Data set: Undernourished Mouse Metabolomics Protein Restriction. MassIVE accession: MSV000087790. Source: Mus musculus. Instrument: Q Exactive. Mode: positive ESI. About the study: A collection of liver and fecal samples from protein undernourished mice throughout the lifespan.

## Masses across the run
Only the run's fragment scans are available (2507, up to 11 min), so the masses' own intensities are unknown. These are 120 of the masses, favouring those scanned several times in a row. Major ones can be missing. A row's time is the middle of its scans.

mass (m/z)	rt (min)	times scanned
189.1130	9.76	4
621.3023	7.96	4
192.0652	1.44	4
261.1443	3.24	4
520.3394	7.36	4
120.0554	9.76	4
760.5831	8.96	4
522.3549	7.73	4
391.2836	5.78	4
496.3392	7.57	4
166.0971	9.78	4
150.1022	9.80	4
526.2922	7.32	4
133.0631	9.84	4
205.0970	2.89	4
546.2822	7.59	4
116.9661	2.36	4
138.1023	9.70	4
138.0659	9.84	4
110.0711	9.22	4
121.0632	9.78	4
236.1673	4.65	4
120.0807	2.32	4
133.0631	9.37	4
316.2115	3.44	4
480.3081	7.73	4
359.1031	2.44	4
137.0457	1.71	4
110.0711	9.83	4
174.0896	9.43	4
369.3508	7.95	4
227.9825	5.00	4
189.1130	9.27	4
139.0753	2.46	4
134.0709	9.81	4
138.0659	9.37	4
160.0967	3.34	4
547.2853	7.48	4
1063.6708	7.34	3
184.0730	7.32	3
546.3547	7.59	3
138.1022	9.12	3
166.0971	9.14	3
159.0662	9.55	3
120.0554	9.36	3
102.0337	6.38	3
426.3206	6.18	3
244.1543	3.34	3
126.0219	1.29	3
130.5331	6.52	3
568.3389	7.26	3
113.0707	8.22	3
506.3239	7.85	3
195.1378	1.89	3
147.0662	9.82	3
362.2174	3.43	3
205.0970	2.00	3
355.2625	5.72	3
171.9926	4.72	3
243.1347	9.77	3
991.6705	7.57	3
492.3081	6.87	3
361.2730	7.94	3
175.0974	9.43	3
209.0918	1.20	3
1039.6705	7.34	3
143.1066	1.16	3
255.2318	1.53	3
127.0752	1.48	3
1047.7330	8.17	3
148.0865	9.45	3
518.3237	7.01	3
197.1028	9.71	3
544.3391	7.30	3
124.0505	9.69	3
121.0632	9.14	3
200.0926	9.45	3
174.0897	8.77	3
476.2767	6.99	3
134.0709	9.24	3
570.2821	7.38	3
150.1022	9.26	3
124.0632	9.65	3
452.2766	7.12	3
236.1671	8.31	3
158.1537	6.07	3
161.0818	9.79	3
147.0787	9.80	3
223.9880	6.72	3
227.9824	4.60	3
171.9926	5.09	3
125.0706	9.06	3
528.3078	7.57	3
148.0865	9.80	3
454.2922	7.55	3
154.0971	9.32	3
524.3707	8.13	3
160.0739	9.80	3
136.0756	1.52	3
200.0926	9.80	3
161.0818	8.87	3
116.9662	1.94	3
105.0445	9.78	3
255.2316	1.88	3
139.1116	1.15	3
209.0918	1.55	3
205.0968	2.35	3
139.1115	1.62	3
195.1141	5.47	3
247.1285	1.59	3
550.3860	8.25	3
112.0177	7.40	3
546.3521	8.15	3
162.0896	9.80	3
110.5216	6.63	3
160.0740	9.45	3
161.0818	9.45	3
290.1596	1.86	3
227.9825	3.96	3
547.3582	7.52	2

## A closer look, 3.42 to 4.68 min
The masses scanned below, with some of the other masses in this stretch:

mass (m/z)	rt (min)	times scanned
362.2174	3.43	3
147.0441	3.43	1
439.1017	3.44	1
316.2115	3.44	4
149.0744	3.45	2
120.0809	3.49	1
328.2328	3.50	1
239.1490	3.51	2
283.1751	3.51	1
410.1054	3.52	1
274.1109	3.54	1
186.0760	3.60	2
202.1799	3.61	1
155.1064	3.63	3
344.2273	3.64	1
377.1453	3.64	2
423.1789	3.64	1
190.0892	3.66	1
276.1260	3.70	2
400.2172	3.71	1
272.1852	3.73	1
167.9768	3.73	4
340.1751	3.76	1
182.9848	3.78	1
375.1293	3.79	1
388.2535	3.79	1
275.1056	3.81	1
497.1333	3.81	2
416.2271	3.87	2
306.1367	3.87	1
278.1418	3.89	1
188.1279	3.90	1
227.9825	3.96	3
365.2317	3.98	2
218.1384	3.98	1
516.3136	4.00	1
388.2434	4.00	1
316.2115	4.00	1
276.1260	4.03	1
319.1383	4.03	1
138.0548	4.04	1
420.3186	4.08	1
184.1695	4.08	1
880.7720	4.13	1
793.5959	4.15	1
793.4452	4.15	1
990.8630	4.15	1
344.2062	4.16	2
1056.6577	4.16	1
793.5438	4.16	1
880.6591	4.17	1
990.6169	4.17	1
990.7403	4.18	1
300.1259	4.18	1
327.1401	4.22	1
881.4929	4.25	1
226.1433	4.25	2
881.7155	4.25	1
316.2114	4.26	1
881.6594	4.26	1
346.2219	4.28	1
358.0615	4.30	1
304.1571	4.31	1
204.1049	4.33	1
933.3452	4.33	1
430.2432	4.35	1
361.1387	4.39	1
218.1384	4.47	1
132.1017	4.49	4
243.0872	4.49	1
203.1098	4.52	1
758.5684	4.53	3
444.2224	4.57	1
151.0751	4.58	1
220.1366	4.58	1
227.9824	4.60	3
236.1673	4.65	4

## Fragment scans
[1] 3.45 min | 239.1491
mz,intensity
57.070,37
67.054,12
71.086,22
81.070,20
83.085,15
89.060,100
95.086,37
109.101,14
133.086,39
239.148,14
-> Composition C10H23O6+; not identified further.
Peak formulas, by exact mass: 57.070 C4H9+; 67.054 C5H7+; 71.086 C5H11+; 81.070 C6H9+; 83.085 C6H11+; 89.060 C4H9O2+; 95.086 C7H11+; 109.101 C8H13+; 133.086 C6H13O3+; 239.148 C10H23O6+ (precursor)

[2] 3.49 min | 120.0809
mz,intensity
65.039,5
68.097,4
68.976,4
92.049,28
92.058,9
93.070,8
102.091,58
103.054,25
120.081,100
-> Composition C8H10N+; not identified further. This scan alone may not settle the call.

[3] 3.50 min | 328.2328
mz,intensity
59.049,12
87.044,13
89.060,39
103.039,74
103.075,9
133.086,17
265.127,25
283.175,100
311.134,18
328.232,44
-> Ion C14H34NO7+, likely [M+NH4]+ of C14H30O7; structure open. Likely class: Organooxygen compounds.
Chance of each structure for C14H30O7 [M+NH4]+: CCOCCOCCOCCOCCOCCOCCO 38%; CCC(O)COCCOCCOCCOCCOCCO 4%; other 58%
Peak formulas, by exact mass: 59.049 C3H7O+; 87.044 C4H7O2+; 89.060 C4H9O2+; 103.039 C4H7O3+; 103.075 C5H11O2+; 133.086 C6H13O3+; 283.175 C12H27O7+; 328.232 C14H34NO7+ (precursor)

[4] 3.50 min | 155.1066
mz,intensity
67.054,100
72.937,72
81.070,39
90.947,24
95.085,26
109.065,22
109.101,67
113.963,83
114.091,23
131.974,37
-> Composition C9H15O2+; not identified further.
Chance of each structure: 5-pentyl-3H-furan-2-one, CCCCCC1=CCC(=O)O1 as [M+H]+ 9%; 4-oxononanoic acid, CCCCCC(=O)CCC(=O)O as [M+H-H2O]+ 6%; other 85%
Peak formulas, by exact mass: 67.054 C5H7+; 81.070 C6H9+; 95.085 C7H11+; 109.065 C7H9O+; 109.101 C8H13+

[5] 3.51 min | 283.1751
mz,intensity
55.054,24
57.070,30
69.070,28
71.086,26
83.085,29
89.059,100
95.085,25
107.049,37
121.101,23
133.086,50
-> Likely Hexaethylene glycol, OCCOCCOCCOCCOCCOCCO (C12H26O7, [M+H]+).
Chance of each structure for C12H26O7 [M+H]+: Hexaethylene glycol, OCCOCCOCCOCCOCCOCCO 88%; other 12%
Peak formulas, by exact mass: 55.054 C4H7+; 57.070 C4H9+; 69.070 C5H9+; 71.086 C5H11+; 83.085 C6H11+; 89.059 C4H9O2+; 95.085 C7H11+; 107.049 C7H7O+; 121.101 C9H13+; 133.086 C6H13O3+

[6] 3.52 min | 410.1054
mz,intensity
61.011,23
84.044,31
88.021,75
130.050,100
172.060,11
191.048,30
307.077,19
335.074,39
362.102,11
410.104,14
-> Ion C14H24N3O7S2+, likely [M+H]+ of C14H23N3O7S2; structure open.
Chance of each structure for C14H23N3O7S2 [M+H]+: CSCSCC(NC(=O)CCC(NC(C)=O)C(=O)O)C(=O)NCC(=O)O (in silico) 20%; CSCSCC(NC(=O)C(CCC(=O)O)NC(C)=O)C(=O)NCC(=O)O 5%; other 75%
Peak formulas, by exact mass: 61.011 C2H5S+; 84.044 C4H6NO+; 88.021 C3H6NS+; 130.050 C5H8NO3+; 172.060 C7H10NO4+; 307.077 C11H19N2O4S2+; 362.102 C13H20N3O7S+; 410.104 C14H24N3O7S2+ (precursor)

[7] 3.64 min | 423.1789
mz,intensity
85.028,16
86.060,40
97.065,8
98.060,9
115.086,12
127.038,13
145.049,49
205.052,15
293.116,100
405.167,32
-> Tentatively CC(C)(CO)C(O)C(=O)NCCC(=O)NCCSC(=O)CC(O)CCC(=O)O (C17H30N2O8S, [M+H]+).
Chance of each structure for C17H30N2O8S [M+H]+: CC(C)(CO)C(O)C(=O)NCCC(=O)NCCSC(=O)CC(O)CCC(=O)O 62%; other 38%
Peak formulas, by exact mass: 85.028 C4H5O2+; 86.060 C4H8NO+; 97.065 C6H9O+; 98.060 C5H8NO+; 115.086 C5H11N2O+; 127.038 C6H7O3+; 145.049 C6H9O4+; 205.052 C8H13O4S+; 293.116 C11H21N2O5S+; 405.167 C17H29N2O7S+

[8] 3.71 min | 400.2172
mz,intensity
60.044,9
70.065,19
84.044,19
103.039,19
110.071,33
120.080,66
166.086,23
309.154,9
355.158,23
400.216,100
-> Mass differences fit C2H7N to 355.158, C3H9NO2 to 309.154. Low-mass fragments fit 120.080 C8H10N+, 110.071 C5H8N3+, 103.039 C4H7O3+, 84.044 C4H6NO+, 70.065 C4H8N+, 60.044 C2H6NO+.

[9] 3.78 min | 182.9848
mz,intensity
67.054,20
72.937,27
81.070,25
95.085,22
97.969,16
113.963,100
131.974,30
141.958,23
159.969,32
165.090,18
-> Probably not a sample metabolite as such: iron adduct ion, FeC5H7N2O2+. This scan alone may not settle the call.

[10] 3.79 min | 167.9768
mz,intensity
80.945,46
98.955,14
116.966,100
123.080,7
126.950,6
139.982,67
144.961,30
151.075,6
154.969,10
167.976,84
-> Likely inorganic or metal-containing ion.

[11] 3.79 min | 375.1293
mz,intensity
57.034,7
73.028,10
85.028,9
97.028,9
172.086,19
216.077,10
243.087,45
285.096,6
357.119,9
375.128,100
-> Ion C17H19N4O6+, likely [M+H]+ of C17H18N4O6; structure open.
Peak formulas, by exact mass: 57.034 C3H5O+; 73.028 C3H5O2+; 85.028 C4H5O2+; 97.028 C5H5O2+; 172.086 C10H10N3+; 216.077 C11H10N3O2+; 243.087 C12H11N4O2+; 285.096 C14H13N4O3+; 357.119 C17H17N4O5+; 375.128 C17H19N4O6+ (precursor)

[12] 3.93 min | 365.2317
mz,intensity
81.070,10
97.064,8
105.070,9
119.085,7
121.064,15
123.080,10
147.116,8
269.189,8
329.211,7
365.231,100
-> Mass differences fit 2 H2O to 329.211. Low-mass fragments fit 147.116 C11H15+, 123.080 C8H11O+, 121.064 C8H9O+, 119.085 C9H11+, 105.070 C8H9+, 97.064 C6H9O+, 81.070 C6H9+.

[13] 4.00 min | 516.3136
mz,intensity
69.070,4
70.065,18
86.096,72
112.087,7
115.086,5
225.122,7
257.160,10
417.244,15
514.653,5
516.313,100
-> Ion C22H42N7O7+, likely [M+H]+ of C22H41N7O7; structure open.
Peak formulas, by exact mass: 69.070 C5H9+; 70.065 C4H8N+; 86.096 C5H12N+; 112.087 C5H10N3+; 115.086 C5H11N2O+; 225.122 C11H17N2O3+; 257.160 C11H21N4O3+; 417.244 C17H33N6O6+; 516.313 C22H42N7O7+ (precursor)

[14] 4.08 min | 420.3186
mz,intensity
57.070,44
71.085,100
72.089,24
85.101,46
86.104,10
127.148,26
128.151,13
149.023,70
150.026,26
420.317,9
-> Low-mass fragments fit 127.148 C9H19+, 85.101 C6H13+, 71.085 C5H11+, 57.070 C4H9+.

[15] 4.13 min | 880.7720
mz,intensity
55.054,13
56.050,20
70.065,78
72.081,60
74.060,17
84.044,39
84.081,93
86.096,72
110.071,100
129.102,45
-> Low-mass fragments fit 129.102 C6H13N2O+, 110.071 C5H8N3+, 86.096 C5H12N+, 84.081 C5H10N+, 84.044 C4H6NO+, 74.060 C3H8NO+, 72.081 C4H10N+, 70.065 C4H8N+, 56.050 C3H6N+, 55.054 C4H7+.

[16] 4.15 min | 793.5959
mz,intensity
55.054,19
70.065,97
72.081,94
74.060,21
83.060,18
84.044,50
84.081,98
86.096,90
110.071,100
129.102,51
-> Low-mass fragments fit 129.102 C6H13N2O+, 110.071 C5H8N3+, 86.096 C5H12N+, 84.081 C5H10N+, 84.044 C4H6NO+, 83.060 C4H7N2+, 74.060 C3H8NO+, 72.081 C4H10N+, 70.065 C4H8N+, 55.054 C4H7+.

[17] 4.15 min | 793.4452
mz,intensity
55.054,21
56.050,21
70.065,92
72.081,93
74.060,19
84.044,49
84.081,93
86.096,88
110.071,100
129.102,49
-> Ion C37H61N8O11+, likely [M+H]+ of C37H60N8O11; structure open. This scan alone may not settle the call.
Peak formulas, by exact mass: 55.054 C4H7+; 56.050 C3H6N+; 70.065 C4H8N+; 72.081 C4H10N+; 74.060 C3H8NO+; 84.044 C4H6NO+; 84.081 C5H10N+; 86.096 C5H12N+; 110.071 C5H8N3+; 129.102 C6H13N2O+

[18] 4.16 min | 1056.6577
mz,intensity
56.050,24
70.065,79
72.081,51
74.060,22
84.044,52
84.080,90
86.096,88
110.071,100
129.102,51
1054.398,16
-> Low-mass fragments fit 129.102 C6H13N2O+, 110.071 C5H8N3+, 86.096 C5H12N+, 84.080 C5H10N+, 84.044 C4H6NO+, 74.060 C3H8NO+, 72.081 C4H10N+, 70.065 C4H8N+, 56.050 C3H6N+.

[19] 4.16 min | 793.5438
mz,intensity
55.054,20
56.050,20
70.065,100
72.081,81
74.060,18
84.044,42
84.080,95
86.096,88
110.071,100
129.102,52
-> Low-mass fragments fit 129.102 C6H13N2O+, 110.071 C5H8N3+, 86.096 C5H12N+, 84.080 C5H10N+, 84.044 C4H6NO+, 74.060 C3H8NO+, 72.081 C4H10N+, 70.065 C4H8N+, 56.050 C3H6N+, 55.054 C4H7+.

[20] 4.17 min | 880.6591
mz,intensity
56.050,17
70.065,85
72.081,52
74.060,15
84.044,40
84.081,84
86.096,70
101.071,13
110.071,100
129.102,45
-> Low-mass fragments fit 129.102 C6H13N2O+, 110.071 C5H8N3+, 101.071 C4H9N2O+, 86.096 C5H12N+, 84.081 C5H10N+, 84.044 C4H6NO+, 74.060 C3H8NO+, 72.081 C4H10N+, 70.065 C4H8N+, 56.050 C3H6N+.

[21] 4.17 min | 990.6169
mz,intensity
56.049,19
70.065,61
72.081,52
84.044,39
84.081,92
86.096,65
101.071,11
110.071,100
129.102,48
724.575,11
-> Low-mass fragments fit 129.102 C6H13N2O+, 110.071 C5H8N3+, 101.071 C4H9N2O+, 86.096 C5H12N+, 84.081 C5H10N+, 84.044 C4H6NO+, 72.081 C4H10N+, 70.065 C4H8N+, 56.049 C3H6N+.

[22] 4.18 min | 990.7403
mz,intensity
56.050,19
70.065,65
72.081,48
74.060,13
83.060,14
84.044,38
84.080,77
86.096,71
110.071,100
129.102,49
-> Low-mass fragments fit 129.102 C6H13N2O+, 110.071 C5H8N3+, 86.096 C5H12N+, 84.080 C5H10N+, 84.044 C4H6NO+, 83.060 C4H7N2+, 74.060 C3H8NO+, 72.081 C4H10N+, 70.065 C4H8N+, 56.050 C3H6N+.

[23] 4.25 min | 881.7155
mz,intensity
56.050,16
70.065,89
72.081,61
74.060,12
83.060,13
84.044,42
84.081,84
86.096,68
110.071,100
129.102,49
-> Low-mass fragments fit 129.102 C6H13N2O+, 110.071 C5H8N3+, 86.096 C5H12N+, 84.081 C5H10N+, 84.044 C4H6NO+, 83.060 C4H7N2+, 74.060 C3H8NO+, 72.081 C4H10N+, 70.065 C4H8N+, 56.050 C3H6N+.

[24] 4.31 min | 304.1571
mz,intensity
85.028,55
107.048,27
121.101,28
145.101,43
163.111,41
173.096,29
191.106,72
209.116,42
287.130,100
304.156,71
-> Mass differences fit NH3 to 287.130. Formula candidates: C14H26NO4S+, score 0.67. Assuming C14H26NO4S+: fragment formulas: 287.130 C14H23O4S+, 209.116 C12H17O3+, 191.106 C12H15O2+, 173.096 C12H13O+, 163.111 C11H15O+, 145.101 C11H13+, 121.101 C9H13+, 107.048 C7H7O+, 85.028 C4H5O2+.

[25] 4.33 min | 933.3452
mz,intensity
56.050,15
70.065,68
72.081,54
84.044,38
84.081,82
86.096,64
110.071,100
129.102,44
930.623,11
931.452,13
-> Low-mass fragments fit 129.102 C6H13N2O+, 110.071 C5H8N3+, 86.096 C5H12N+, 84.081 C5H10N+, 84.044 C4H6NO+, 72.081 C4H10N+, 70.065 C4H8N+, 56.050 C3H6N+.

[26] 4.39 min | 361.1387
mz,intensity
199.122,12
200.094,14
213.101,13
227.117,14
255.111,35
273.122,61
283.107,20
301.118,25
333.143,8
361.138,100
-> Ion C18H21N2O6+, likely [M+H]+ of C18H20N2O6; structure open.
Chance of each structure for C18H20N2O6 [M+H]+: CC1=C(CCC(=O)O)C(=Cc2[nH]c(C=O)c(C)c2CCC(=O)O)NC1=O (in silico) 9%; Cc1c(-c2[nH]c(C=O)c(CCC(=O)O)c2C)[nH]c(C=O)c1CCC(=O)O (in silico) 3%; Cc1c(C=O)[nH]c(-c2[nH]c(C=O)c(C)c2CCC(=O)O)c1CCC(=O)O (in silico) 3%; other 85%
Peak formulas, by exact mass: 199.122 C13H15N2+; 200.094 C12H12N2O+•; 213.101 C13H13N2O+; 227.117 C14H15N2O+; 255.111 C15H15N2O2+; 273.122 C15H17N2O3+; 283.107 C16H15N2O3+; 301.118 C16H17N2O4+; 333.143 C17H21N2O5+; 361.138 C18H21N2O6+ (precursor)

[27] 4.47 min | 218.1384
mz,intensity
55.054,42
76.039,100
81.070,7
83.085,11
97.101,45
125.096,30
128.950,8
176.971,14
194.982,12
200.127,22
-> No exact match. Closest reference: 3-hydroxynonanoyl glycine, CCCCCCC(O)CC(=O)NCC(=O)O ([M+H]+ 232.1543), shifted by -14.0157 (-CH2). So [M+H]+ of C10H19NO4. Suggests one CH2 fewer (demethylated form or lower homolog). Treat the relationship as a lead only.
Peak formulas, by exact mass: 55.054 C4H7+; 76.039 C2H6NO2+; 81.070 C6H9+; 83.085 C6H11+; 97.101 C7H13+; 125.096 C8H13O+; 200.127 C10H18NO3+

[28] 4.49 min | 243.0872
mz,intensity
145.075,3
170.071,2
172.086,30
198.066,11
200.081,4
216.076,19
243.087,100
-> Putatively lumichrome (C12H10N4O2, [M+H]+): Cc1cc2nc3nc(O)nc(O)c3nc2cc1C. Compound class: Pteridines and derivatives.
Peak formulas, by exact mass: 145.075 C9H9N2+; 170.071 C10H8N3+; 172.086 C10H10N3+; 198.066 C11H8N3O+; 200.081 C11H10N3O+; 216.076 C11H10N3O2+; 243.087 C12H11N4O2+ (precursor)

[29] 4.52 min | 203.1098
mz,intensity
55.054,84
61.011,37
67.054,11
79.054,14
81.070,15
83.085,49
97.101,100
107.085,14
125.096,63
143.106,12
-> Composition C10H19O2S+; not identified further.
Peak formulas, by exact mass: 55.054 C4H7+; 61.011 C2H5S+; 67.054 C5H7+; 79.054 C6H7+; 81.070 C6H9+; 83.085 C6H11+; 97.101 C7H13+; 107.085 C8H11+; 125.096 C8H13O+; 143.106 C8H15O2+

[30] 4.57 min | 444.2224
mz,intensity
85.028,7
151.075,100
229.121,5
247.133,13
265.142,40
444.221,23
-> Ion C21H34NO9+, likely [M+NH4]+ of C21H30O9; structure open.
Chance of each structure for C21H30O9 [M+NH4]+: gamma-CEHC Glc, Cc1c(OC2OC(CO)C(O)C(O)C2O)cc2c(c1C)OC(C)(CCC(=O)O)CC2 37%; other 63%
Peak formulas, by exact mass: 85.028 C4H5O2+; 151.075 C9H11O2+; 229.121 C15H17O2+; 247.133 C15H19O3+; 265.142 C15H21O4+; 444.221 C21H34NO9+ (precursor)

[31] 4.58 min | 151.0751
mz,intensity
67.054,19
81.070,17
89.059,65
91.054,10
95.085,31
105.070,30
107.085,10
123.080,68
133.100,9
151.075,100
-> Composition C9H11O2+; not identified further.
Peak formulas, by exact mass: 67.054 C5H7+; 81.070 C6H9+; 91.054 C7H7+; 95.085 C7H11+; 105.070 C8H9+; 107.085 C8H11+; 123.080 C8H11O+; 151.075 C9H11O2+ (precursor)

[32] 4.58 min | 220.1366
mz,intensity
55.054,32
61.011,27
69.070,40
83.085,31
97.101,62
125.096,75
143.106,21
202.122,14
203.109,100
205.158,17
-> Composition C10H22NO2S+; not identified further.
Peak formulas, by exact mass: 55.054 C4H7+; 61.011 C2H5S+; 69.070 C5H9+; 83.085 C6H11+; 97.101 C7H13+; 125.096 C8H13O+; 143.106 C8H15O2+; 203.109 C10H19O2S+

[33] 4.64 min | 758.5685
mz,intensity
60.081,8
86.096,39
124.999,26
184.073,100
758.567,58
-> Lipid: PC 34:2 (C42H80NO8P, [M+H]+). Sum composition; the individual chains are not resolved.
Peak formulas, by exact mass: 60.081 C3H10N+; 86.096 C5H12N+; 124.999 C2H6O4P+; 184.073 C5H15NO4P+; 758.567 C42H81NO8P+ (precursor)

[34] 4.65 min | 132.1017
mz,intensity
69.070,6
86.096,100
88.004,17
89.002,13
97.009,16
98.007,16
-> Ion C6H14NO2+, likely [M+H]+ of C6H13NO2; structure open. Likely class: Carboxylic acids and derivatives.
Chance of each structure for C6H13NO2 [M+H]+: Leucine, CC(C)CC(N)C(=O)O 13%; Isoleucine, CCC(C)C(N)C(=O)O 6%; Norleucine, CCCCC(N)C(=O)O 4%; other 77%
Peak formulas, by exact mass: 69.070 C5H9+; 86.096 C5H12N+

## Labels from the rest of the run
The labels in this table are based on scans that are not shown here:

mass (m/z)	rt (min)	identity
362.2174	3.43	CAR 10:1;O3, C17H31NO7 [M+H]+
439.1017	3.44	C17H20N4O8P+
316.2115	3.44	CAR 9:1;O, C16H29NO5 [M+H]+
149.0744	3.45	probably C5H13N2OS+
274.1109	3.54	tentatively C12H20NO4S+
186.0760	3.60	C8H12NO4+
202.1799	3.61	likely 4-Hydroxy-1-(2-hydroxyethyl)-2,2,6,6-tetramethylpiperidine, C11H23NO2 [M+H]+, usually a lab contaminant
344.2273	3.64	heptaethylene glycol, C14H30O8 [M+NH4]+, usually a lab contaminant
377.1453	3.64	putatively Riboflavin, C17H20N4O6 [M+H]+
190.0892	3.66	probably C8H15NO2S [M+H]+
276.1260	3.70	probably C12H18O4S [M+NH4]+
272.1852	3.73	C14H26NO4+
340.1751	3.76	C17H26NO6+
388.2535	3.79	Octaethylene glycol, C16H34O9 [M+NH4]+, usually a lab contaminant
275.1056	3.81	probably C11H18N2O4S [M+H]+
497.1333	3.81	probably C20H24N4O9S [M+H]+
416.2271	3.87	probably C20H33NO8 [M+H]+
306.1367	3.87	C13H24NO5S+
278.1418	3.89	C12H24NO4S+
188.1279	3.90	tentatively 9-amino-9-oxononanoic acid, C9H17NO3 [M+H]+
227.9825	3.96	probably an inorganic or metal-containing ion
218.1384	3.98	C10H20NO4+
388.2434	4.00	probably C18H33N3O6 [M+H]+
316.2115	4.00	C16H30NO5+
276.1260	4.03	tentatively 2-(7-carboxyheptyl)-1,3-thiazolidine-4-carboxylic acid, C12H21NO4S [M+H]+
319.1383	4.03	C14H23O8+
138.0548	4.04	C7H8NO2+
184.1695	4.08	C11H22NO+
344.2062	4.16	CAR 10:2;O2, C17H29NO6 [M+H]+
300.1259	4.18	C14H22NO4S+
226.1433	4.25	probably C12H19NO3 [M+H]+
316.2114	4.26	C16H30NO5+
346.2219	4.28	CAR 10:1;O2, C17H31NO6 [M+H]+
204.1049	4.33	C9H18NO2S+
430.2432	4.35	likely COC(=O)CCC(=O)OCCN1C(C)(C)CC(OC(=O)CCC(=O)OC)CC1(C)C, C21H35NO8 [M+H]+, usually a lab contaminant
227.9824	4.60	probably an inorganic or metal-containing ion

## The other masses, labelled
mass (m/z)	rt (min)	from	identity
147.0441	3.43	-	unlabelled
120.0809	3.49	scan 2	probably C8H10N+
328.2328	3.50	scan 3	probably C14H30O7 [M+NH4]+
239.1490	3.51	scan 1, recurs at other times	C10H23O6+ (perhaps background, or a peak's tail)
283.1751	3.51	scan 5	likely Hexaethylene glycol, C12H26O7 [M+H]+, usually a lab contaminant
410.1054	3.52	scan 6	probably C14H23N3O7S2 [M+H]+
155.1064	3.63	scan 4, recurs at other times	C9H15O2+ (perhaps background, or a peak's tail)
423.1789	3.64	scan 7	tentatively CC(C)(CO)C(O)C(=O)NCCC(=O)NCCSC(=O)CC(O)CCC(=O)O, C17H30N2O8S [M+H]+
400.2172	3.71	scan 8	unlabelled
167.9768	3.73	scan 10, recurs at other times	probably an inorganic or metal-containing ion (perhaps background, or a peak's tail)
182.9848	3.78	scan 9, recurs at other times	probably an iron adduct ion (perhaps background, or a peak's tail)
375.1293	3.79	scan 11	probably C17H18N4O6 [M+H]+
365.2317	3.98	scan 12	unlabelled
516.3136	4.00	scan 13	probably C22H41N7O7 [M+H]+
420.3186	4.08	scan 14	unlabelled
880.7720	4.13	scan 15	unlabelled
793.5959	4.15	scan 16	unlabelled
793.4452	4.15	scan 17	probably C37H60N8O11 [M+H]+
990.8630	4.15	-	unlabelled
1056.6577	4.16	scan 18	unlabelled
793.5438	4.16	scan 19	unlabelled
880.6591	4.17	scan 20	unlabelled
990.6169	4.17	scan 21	unlabelled
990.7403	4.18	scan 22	unlabelled
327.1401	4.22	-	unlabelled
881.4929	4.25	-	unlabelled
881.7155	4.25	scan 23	unlabelled
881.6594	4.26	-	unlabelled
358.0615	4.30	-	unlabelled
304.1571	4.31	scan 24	unlabelled
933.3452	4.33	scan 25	unlabelled
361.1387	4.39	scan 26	probably C18H20N2O6 [M+H]+
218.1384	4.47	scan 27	probably C10H19NO4 [M+H]+
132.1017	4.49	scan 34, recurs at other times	probably C6H13NO2 [M+H]+ (perhaps background, or a peak's tail)
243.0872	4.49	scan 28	putatively lumichrome, C12H10N4O2 [M+H]+
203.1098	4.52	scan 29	C10H19O2S+
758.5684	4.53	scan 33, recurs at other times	PC 34:2, C42H80NO8P [M+H]+ (perhaps background, or a peak's tail)
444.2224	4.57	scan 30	probably C21H30O9 [M+NH4]+
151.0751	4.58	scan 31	C9H11O2+
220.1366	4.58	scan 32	C10H22NO2S+
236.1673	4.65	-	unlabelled